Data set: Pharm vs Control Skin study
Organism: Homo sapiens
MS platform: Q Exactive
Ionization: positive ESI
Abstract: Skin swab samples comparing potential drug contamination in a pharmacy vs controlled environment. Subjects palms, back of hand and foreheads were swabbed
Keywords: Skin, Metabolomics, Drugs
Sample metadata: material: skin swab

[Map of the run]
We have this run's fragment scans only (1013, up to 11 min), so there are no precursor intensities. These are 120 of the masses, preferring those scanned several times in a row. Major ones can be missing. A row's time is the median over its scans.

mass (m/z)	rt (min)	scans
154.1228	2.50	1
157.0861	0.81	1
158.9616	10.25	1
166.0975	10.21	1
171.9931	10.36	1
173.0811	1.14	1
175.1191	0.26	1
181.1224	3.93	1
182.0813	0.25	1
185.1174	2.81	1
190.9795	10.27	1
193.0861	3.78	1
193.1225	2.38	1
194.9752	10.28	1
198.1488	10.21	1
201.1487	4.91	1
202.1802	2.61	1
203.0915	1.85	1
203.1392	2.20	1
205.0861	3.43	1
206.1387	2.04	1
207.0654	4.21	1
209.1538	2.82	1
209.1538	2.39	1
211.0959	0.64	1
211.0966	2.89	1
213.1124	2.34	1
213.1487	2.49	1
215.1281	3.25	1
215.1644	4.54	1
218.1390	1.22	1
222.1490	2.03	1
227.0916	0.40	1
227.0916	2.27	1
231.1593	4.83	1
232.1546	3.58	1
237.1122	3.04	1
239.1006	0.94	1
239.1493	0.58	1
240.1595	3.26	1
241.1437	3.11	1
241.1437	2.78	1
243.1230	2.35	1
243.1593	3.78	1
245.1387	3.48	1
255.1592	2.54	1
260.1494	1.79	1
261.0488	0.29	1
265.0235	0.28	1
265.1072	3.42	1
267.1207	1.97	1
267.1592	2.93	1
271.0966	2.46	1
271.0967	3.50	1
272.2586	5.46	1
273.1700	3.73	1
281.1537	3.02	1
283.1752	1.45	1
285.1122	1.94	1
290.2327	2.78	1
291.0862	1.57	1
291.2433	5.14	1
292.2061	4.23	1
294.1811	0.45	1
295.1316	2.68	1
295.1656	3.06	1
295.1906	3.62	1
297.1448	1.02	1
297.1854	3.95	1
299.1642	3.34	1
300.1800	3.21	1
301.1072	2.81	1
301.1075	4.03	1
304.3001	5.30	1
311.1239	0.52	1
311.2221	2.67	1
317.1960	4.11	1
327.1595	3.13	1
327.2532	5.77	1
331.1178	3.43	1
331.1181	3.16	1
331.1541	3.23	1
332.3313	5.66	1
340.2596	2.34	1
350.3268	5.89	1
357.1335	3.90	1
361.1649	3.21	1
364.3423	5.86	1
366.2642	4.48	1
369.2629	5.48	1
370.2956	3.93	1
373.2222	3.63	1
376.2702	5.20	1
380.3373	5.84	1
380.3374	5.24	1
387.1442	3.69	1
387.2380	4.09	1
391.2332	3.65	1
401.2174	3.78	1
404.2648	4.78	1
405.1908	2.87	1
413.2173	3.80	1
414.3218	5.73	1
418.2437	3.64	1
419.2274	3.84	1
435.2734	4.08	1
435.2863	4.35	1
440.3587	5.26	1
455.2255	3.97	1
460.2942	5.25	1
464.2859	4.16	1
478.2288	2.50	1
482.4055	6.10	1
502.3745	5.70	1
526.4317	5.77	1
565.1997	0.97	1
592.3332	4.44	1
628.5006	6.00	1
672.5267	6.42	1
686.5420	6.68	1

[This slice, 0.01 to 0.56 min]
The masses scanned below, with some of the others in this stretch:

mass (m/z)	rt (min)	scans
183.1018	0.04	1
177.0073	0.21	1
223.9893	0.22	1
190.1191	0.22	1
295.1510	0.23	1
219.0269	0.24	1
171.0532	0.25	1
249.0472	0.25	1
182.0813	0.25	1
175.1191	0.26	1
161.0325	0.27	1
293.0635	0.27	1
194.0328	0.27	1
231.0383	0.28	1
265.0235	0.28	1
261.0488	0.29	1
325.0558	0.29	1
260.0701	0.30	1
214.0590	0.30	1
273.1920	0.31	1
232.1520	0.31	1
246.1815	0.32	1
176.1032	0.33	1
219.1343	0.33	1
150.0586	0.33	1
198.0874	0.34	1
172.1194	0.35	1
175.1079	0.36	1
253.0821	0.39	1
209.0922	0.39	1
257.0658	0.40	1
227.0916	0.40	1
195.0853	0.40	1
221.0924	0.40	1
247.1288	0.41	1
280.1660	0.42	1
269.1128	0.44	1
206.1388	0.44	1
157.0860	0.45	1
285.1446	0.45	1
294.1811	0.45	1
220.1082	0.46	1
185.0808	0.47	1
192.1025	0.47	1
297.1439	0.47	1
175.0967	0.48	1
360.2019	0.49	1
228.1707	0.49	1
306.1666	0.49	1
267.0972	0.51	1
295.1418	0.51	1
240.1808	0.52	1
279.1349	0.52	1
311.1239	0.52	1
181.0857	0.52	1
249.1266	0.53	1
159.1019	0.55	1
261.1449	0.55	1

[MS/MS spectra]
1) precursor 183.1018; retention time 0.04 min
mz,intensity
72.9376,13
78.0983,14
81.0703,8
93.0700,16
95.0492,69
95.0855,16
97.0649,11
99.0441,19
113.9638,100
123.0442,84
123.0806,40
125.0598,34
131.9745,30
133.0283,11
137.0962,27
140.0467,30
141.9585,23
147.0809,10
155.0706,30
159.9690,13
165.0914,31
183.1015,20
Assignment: Likely formula C10H14O3 ([M+H]+, ion C10H15O3+).
Peak assignments:
  81.0703 = C6H9+ loss of C4H6O3
  93.0700 = C7H9+ loss of C3H6O3
  95.0492 = C6H7O+ loss of C4H8O2
  95.0855 = C7H11+ loss of C3H4O3
  97.0649 = C6H9O+ loss of C4H6O2
  99.0441 = C5H7O2+ loss of C5H8O
  123.0442 = C7H7O2+ loss of C3H8O
  123.0806 = C8H11O+ loss of C2H4O2
  125.0598 = C7H9O2+ loss of C3H6O
  137.0962 = C9H13O+ loss of CH2O2
  140.0467 = C7H8O3+•
  147.0809 = C10H11O+ loss of 2 H2O
  155.0706 = C8H11O3+ loss of C2H4
  165.0914 = C10H13O2+ loss of H2O
  183.1015 = C10H15O3+ precursor

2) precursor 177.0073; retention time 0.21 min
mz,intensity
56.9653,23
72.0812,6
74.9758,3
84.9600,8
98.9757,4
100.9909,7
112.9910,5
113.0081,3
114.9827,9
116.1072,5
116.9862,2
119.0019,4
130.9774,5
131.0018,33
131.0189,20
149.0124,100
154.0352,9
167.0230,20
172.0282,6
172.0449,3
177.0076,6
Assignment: Probably not a sample metabolite as such: calcium adduct ion, CaC4H9O5+. A better scan would help confirm this.

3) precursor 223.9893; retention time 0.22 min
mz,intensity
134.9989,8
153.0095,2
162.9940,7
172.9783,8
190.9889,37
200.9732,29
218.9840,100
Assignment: Likely metal adduct ion.

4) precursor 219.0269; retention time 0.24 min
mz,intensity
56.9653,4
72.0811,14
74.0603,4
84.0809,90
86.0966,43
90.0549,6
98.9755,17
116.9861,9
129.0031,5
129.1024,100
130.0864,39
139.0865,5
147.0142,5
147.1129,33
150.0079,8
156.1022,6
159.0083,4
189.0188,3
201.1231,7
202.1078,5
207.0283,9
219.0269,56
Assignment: By mass alone: 90.0549 C3H8NO2+.

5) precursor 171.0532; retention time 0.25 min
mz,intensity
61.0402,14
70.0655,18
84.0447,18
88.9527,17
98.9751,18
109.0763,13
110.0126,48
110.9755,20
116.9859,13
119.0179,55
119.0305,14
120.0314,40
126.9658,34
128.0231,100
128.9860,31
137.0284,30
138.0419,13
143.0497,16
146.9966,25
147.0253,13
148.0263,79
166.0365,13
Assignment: No confident match or formula.

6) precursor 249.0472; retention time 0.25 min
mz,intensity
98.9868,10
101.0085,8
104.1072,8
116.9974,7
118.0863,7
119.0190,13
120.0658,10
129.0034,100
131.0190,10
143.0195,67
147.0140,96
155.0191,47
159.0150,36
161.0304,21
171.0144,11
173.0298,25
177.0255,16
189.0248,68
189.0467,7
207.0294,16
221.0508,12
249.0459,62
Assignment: Not annotated.

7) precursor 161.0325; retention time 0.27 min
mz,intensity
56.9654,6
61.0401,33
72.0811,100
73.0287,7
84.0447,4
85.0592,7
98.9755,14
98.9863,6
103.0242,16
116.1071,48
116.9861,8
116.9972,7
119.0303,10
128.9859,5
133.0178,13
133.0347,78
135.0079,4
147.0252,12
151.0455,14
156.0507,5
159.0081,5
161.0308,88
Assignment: No annotation.

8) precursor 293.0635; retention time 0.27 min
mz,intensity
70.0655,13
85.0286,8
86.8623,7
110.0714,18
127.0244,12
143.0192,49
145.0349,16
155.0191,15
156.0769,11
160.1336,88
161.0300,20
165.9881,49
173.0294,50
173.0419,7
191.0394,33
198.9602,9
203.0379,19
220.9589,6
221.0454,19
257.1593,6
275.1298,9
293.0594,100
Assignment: By mass alone: 156.0769 C6H10N3O2+, 110.0714 C5H8N3+, 85.0286 C4H5O2+, 70.0655 C4H8N+. Possible markers: 110.0714 (histidine immonium), 70.0655 (proline immonium).

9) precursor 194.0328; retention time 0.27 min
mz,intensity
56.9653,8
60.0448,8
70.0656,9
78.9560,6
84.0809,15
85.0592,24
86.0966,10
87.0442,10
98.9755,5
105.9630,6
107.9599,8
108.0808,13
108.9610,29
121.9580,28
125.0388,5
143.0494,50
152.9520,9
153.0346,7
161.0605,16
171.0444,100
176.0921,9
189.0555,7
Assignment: By mass alone: 87.0442 C4H7O2+, 60.0448 C2H6NO+.

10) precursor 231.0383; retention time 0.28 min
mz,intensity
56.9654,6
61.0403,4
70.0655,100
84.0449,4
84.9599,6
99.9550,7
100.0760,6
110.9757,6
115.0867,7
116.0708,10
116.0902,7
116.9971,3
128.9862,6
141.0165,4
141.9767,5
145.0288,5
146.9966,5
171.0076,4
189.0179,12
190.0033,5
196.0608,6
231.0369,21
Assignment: Unassigned.

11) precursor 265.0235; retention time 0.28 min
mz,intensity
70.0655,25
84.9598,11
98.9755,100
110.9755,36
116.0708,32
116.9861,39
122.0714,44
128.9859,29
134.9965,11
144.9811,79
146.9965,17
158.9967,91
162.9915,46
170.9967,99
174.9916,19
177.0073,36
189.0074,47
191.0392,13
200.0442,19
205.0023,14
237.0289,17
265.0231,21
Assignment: Probably not a sample metabolite as such: calcium adduct ion, CaC7H13O8+.

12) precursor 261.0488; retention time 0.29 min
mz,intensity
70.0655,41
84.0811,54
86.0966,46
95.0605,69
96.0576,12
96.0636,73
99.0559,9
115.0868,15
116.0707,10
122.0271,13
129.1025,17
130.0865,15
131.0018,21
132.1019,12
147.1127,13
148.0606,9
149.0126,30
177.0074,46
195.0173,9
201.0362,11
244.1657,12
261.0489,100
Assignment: By mass alone: 148.0606 C5H10NO4+, 99.0559 C4H7N2O+, 95.0605 C5H7N2+, 70.0655 C4H8N+. Possible markers: 70.0655 (proline immonium).

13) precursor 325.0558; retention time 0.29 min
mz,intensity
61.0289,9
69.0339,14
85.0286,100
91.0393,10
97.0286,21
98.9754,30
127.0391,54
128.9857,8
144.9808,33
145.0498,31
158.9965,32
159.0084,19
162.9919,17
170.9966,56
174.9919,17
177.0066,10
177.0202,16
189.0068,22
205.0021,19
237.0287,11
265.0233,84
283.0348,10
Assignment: By mass alone: 145.0498 C6H9O4+, 127.0391 C6H7O3+, 97.0286 C5H5O2+, 91.0393 C3H7O3+, 85.0286 C4H5O2+, 69.0339 C4H5O+, 61.0289 C2H5O2+.

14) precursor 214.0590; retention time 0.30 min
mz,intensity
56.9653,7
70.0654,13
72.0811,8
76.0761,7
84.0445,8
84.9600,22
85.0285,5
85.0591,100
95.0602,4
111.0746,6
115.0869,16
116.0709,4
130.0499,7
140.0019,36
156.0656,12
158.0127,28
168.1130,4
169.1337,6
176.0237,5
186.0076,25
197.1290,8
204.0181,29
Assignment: Composition C6H13KN3O3+; not identified further. This ion alone may not settle the call. Much of the strong signal is not assigned to this ion.

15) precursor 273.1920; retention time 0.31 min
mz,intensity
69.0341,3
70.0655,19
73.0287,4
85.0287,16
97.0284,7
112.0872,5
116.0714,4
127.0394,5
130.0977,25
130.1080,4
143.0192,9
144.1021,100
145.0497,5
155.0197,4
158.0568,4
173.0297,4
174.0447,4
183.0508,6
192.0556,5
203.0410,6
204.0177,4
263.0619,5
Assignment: By mass alone: 144.1021 C7H14NO2+, 130.0977 C5H12N3O+, 112.0872 C5H10N3+, 70.0655 C4H8N+. Possible markers: 70.0655 (proline immonium). Ranked ion formulas (unconfirmed): C12H25N4O3+ 0.38.

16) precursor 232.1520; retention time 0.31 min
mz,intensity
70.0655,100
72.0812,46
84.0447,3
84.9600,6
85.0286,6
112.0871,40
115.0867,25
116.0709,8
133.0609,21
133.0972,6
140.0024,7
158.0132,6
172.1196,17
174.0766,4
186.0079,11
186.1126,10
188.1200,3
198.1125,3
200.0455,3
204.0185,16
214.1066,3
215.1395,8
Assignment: By mass alone: 172.1196 C6H14N5O+, 112.0871 C5H10N3+.

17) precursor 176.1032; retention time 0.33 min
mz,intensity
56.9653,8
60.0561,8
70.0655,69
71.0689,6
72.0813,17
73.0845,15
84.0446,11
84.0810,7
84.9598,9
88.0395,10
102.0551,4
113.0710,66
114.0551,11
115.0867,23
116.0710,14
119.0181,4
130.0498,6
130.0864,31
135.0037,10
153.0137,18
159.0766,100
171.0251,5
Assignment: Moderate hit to Citrulline, NC(=O)NCCCC(N)C(=O)O; C6H13N3O3 as [M+H]+. The formula is firmer than the structure. Belongs to Organic acids and derivatives / Carboxylic acids and derivatives.
Peak assignments:
  70.0655 = C4H8N+ loss of C2H6N2O3
  113.0710 = C5H9N2O+ loss of CH5NO2
  114.0551 = C5H8NO2+ loss of CH6N2O
  115.0867 = C5H11N2O+ loss of CH3NO2
  116.0710 = C5H10NO2+ loss of CH4N2O
  159.0766 = C6H11N2O3+ loss of NH3

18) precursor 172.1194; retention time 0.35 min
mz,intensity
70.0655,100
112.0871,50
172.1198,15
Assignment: Likely formula C6H13N5O ([M+H]+, ion C6H14N5O+). A better scan would help confirm this.
Peak assignments:
  70.0655 = C4H8N+ loss of C2H6N4O
  112.0871 = C5H10N3+ loss of CH4N2O
  172.1198 = C6H14N5O+ precursor

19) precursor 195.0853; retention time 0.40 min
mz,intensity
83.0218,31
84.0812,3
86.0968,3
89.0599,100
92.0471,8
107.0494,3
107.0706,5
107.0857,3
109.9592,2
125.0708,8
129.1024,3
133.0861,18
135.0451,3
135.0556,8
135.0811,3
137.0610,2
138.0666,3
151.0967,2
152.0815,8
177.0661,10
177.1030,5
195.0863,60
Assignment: Likely formula C6H12N4O2 ([M+Na]+, ion C6H12N4NaO2+).
Chance of each structure for C6H12N4O2 [M+Na]+:
  NC(=O)NC1CCCN1C(N)=O (in silico) 16%
  Crotonylidene diurea, CC1CC(NC(N)=O)NC(=O)N1 10%
  something else 74%
Peak assignments:
  89.0599 = C4H9O2+ loss of C2H3N4Na
  92.0471 = C4H7NNa+ loss of C2H5N3O2
  125.0708 = C6H9N2O+ loss of H3N2NaO
  195.0863 = C6H12N4NaO2+ precursor

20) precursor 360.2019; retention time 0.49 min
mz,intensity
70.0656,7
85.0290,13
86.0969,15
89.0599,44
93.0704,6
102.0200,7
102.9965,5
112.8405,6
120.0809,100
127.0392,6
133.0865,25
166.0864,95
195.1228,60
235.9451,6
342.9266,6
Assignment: Ranked ion formulas (unconfirmed): C17H30NO7+ 0.89. Assuming C17H30NO7+: fragment formulas: 195.1228 C8H19O5+, 166.0864 C9H12NO2+, 133.0865 C6H13O3+, 127.0392 C6H7O3+, 93.0704 C7H9+, 89.0599 C4H9O2+, 85.0290 C4H5O2+.

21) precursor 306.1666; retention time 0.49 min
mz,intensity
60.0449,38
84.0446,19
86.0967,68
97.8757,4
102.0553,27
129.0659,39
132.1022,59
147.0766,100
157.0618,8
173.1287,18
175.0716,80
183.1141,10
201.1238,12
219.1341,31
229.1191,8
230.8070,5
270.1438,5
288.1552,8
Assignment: Likely formula C12H23N3O6 ([M+H]+, ion C12H24N3O6+). Likely class: Polypeptides.
Chance of each structure for C12H23N3O6 [M+H]+:
  Ser-Ser-Leu, CC(C)CC(NC(=O)C(CO)NC(=O)C(N)CO)C(=O)O 49%
  Ser-Ser-Ile, CCC(C)C(NC(=O)C(CO)NC(=O)C(N)CO)C(=O)O 10%
  something else 41%
Peak assignments:
  60.0449 = C2H6NO+
  84.0446 = C4H6NO+
  86.0967 = C5H12N+
  102.0553 = C4H8NO2+
  129.0659 = C5H9N2O2+ loss of C7H15NO4
  132.1022 = C6H14NO2+ loss of C6H10N2O4
  147.0766 = C5H11N2O3+ loss of C7H13NO3
  157.0618 = C6H9N2O3+ loss of C6H15NO3
  173.1287 = C8H17N2O2+ loss of C4H7NO4
  175.0716 = C6H11N2O4+ loss of C6H13NO2
  201.1238 = C9H17N2O3+ loss of C3H7NO3
  219.1341 = C9H19N2O4+ loss of C3H5NO2
  229.1191 = C10H17N2O4+ loss of C2H7NO2
  288.1552 = C12H22N3O5+ loss of H2O

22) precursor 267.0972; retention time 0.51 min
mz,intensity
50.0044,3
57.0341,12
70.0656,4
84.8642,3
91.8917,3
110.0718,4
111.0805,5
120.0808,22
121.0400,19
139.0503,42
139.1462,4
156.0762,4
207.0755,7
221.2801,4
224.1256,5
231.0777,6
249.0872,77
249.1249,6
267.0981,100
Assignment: Composition C12H15N2O5+; not identified further.
Peak assignments:
  57.0341 = C3H5O+
  70.0656 = C4H8N+ loss of C8H7NO5
  111.0805 = C7H11O+ loss of C5H4N2O4
  120.0808 = C8H10N+ loss of C4H5NO5
  121.0400 = C6H5N2O+ loss of C6H10O4
  139.0503 = C6H7N2O2+ loss of C6H8O3
  249.0872 = C12H13N2O4+ loss of H2O
  267.0981 = C12H15N2O5+ precursor

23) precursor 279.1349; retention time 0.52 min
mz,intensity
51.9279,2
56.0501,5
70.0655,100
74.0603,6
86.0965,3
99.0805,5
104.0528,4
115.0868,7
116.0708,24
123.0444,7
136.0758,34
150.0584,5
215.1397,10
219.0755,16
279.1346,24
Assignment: Likely formula C14H18N2O4 ([M+H]+, ion C14H19N2O4+). Likely class: Carboxylic acids and derivatives.
Peak assignments:
  56.0501 = C3H6N+
  70.0655 = C4H8N+
  74.0603 = C3H8NO+
  99.0805 = C6H11O+ loss of C8H8N2O3
  115.0868 = C5H11N2O+ loss of C9H8O3
  116.0708 = C5H10NO2+ loss of C9H9NO2
  123.0444 = C7H7O2+ loss of C7H12N2O2
  136.0758 = C8H10NO+ loss of C6H9NO3
  279.1346 = C14H19N2O4+ precursor

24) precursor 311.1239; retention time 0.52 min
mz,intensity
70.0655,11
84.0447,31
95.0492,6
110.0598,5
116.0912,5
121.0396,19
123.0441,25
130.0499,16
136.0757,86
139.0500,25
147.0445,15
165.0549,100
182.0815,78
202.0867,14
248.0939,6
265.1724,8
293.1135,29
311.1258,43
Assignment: C14H18N2O6, seen as [M+H]+. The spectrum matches Glutamyltyrosine, NC(CCC(O)=NC(Cc1ccc(O)cc1)C(=O)O)C(=O)O (MSI level 2). Compound class: Carboxylic acids and derivatives.
Peak assignments:
  84.0447 = C4H6NO+
  123.0441 = C7H7O2+ loss of C7H12N2O4
  130.0499 = C5H8NO3+ loss of C9H11NO3
  136.0757 = C8H10NO+ tyrosine immonium
  147.0445 = C9H7O2+ loss of C5H12N2O4
  165.0549 = C9H9O3+ (piece *C(Cc1ccc(O)cc1)C(=O)O)
  182.0815 = C9H12NO3+ loss of C5H7NO3
  202.0867 = C12H12NO2+ loss of C2H7NO4
  311.1258 = C14H19N2O6+ precursor

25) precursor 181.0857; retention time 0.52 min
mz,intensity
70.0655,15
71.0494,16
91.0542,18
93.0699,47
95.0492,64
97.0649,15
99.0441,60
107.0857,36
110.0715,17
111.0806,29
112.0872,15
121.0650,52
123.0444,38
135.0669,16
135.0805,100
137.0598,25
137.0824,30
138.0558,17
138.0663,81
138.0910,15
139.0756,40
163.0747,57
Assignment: Losses from the precursor: H2O to 163.0747, C2H2O to 139.0756, CH2O2 to 135.0805, C2H4O2 to 121.0650. By mass alone: 139.0756 C8H11O2+, 138.0663 C6H8N3O+, 137.0598 C8H9O2+, 135.0805 C9H11O+, 123.0444 C7H7O2+, 121.0650 C8H9O+, 112.0872 C5H10N3+, 111.0806 C7H11O+, 110.0715 C5H8N3+, 107.0857 C8H11+, 99.0441 C5H7O2+, 97.0649 C6H9O+, 95.0492 C6H7O+, 93.0699 C7H9+, 91.0542 C7H7+, 71.0494 C4H7O+, 70.0655 C4H8N+. Possible markers: 110.0715 (histidine immonium), 91.0542 (benzyl or tropylium), 70.0655 (proline immonium).

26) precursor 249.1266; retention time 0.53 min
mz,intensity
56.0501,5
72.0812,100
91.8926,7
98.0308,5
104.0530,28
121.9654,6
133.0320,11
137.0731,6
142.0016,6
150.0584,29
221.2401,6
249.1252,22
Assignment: [M+H]+ of C10H20N2O3S; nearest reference C(CC(NC(=O)C(N)C(C)C)C(=O)O)SC, or a close isomer. Compound class: Organic acids and derivatives > Carboxylic acids and derivatives.
Peak assignments:
  56.0501 = C3H6N+ loss of C7H15NO3S
  72.0812 = C4H10N+ loss of C6H11NO3S
  104.0530 = C4H10NS+ loss of C6H11NO3
  133.0320 = C5H9O2S+ loss of C5H12N2O
  150.0584 = C5H12NO2S+ loss of C5H9NO
  249.1252 = C10H21N2O3S+ precursor

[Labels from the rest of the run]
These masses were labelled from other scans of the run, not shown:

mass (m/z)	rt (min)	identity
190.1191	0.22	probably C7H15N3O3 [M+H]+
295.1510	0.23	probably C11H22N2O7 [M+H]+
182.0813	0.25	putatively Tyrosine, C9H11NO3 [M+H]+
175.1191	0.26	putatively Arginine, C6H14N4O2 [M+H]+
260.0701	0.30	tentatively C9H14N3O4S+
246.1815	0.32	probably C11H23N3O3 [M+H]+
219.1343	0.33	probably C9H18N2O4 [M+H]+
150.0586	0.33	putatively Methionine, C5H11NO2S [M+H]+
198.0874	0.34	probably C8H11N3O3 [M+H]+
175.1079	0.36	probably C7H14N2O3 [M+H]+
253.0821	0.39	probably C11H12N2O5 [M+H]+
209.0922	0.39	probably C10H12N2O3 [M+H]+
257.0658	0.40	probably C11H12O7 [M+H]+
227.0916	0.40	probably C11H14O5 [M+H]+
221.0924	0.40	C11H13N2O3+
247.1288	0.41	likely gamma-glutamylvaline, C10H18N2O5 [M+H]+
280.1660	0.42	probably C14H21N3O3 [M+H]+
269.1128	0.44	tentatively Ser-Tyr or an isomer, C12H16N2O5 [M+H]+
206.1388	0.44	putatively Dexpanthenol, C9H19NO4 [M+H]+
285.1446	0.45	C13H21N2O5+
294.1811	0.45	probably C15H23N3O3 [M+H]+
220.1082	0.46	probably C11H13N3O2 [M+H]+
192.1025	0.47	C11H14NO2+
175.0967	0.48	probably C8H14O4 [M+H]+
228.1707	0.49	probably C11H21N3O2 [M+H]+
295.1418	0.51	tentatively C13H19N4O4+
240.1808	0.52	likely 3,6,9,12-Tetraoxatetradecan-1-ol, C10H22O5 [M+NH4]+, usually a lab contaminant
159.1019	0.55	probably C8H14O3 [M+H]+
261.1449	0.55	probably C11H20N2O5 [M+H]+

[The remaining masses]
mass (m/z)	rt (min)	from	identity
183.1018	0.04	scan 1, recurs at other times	probably C10H14O3 [M+H]+ (perhaps background, or a peak's tail)
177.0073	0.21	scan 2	probably a calcium adduct ion
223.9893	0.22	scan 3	probably a metal adduct ion
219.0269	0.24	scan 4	unlabelled
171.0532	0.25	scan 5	unlabelled
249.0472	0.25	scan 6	unlabelled
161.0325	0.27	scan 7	unlabelled
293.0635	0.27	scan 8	unlabelled
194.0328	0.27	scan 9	unlabelled
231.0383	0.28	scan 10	unlabelled
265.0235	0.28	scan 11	probably a calcium adduct ion
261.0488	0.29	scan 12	unlabelled
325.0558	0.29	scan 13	unlabelled
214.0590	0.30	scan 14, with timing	probably [M+K]+ of the molecule that gives 176.1032 (tentatively Citrulline or an isomer)
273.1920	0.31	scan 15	unlabelled
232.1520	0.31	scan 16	unlabelled
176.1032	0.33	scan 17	tentatively Citrulline or an isomer, C6H13N3O3 [M+H]+
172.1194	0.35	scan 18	probably C6H13N5O [M+H]+
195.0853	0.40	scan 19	probably C6H12N4O2 [M+Na]+
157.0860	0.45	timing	probably [M+H-H2O]+ of the molecule that gives 175.0967 (C8H14O4)
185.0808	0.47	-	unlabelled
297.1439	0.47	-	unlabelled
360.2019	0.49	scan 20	unlabelled
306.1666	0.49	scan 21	probably C12H23N3O6 [M+H]+
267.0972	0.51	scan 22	C12H15N2O5+
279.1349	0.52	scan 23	probably C14H18N2O4 [M+H]+
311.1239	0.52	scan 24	putatively Glutamyltyrosine, C14H18N2O6 [M+H]+
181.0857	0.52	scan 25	unlabelled
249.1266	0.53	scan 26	tentatively CSCCC(NC(=O)C(N)C(C)C)C(=O)O or an isomer, C10H20N2O3S [M+H]+

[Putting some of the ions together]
- At 0.33 min, 2 masses probably come from one molecule, tentatively Citrulline or an isomer (C6H13N3O3): 176.1032 [M+H]+ and 214.0590 [M+K]+.
- At 0.48 min, 2 masses probably come from one molecule, C8H14O4: 175.0967 [M+H]+ and 157.0860 [M+H-H2O]+.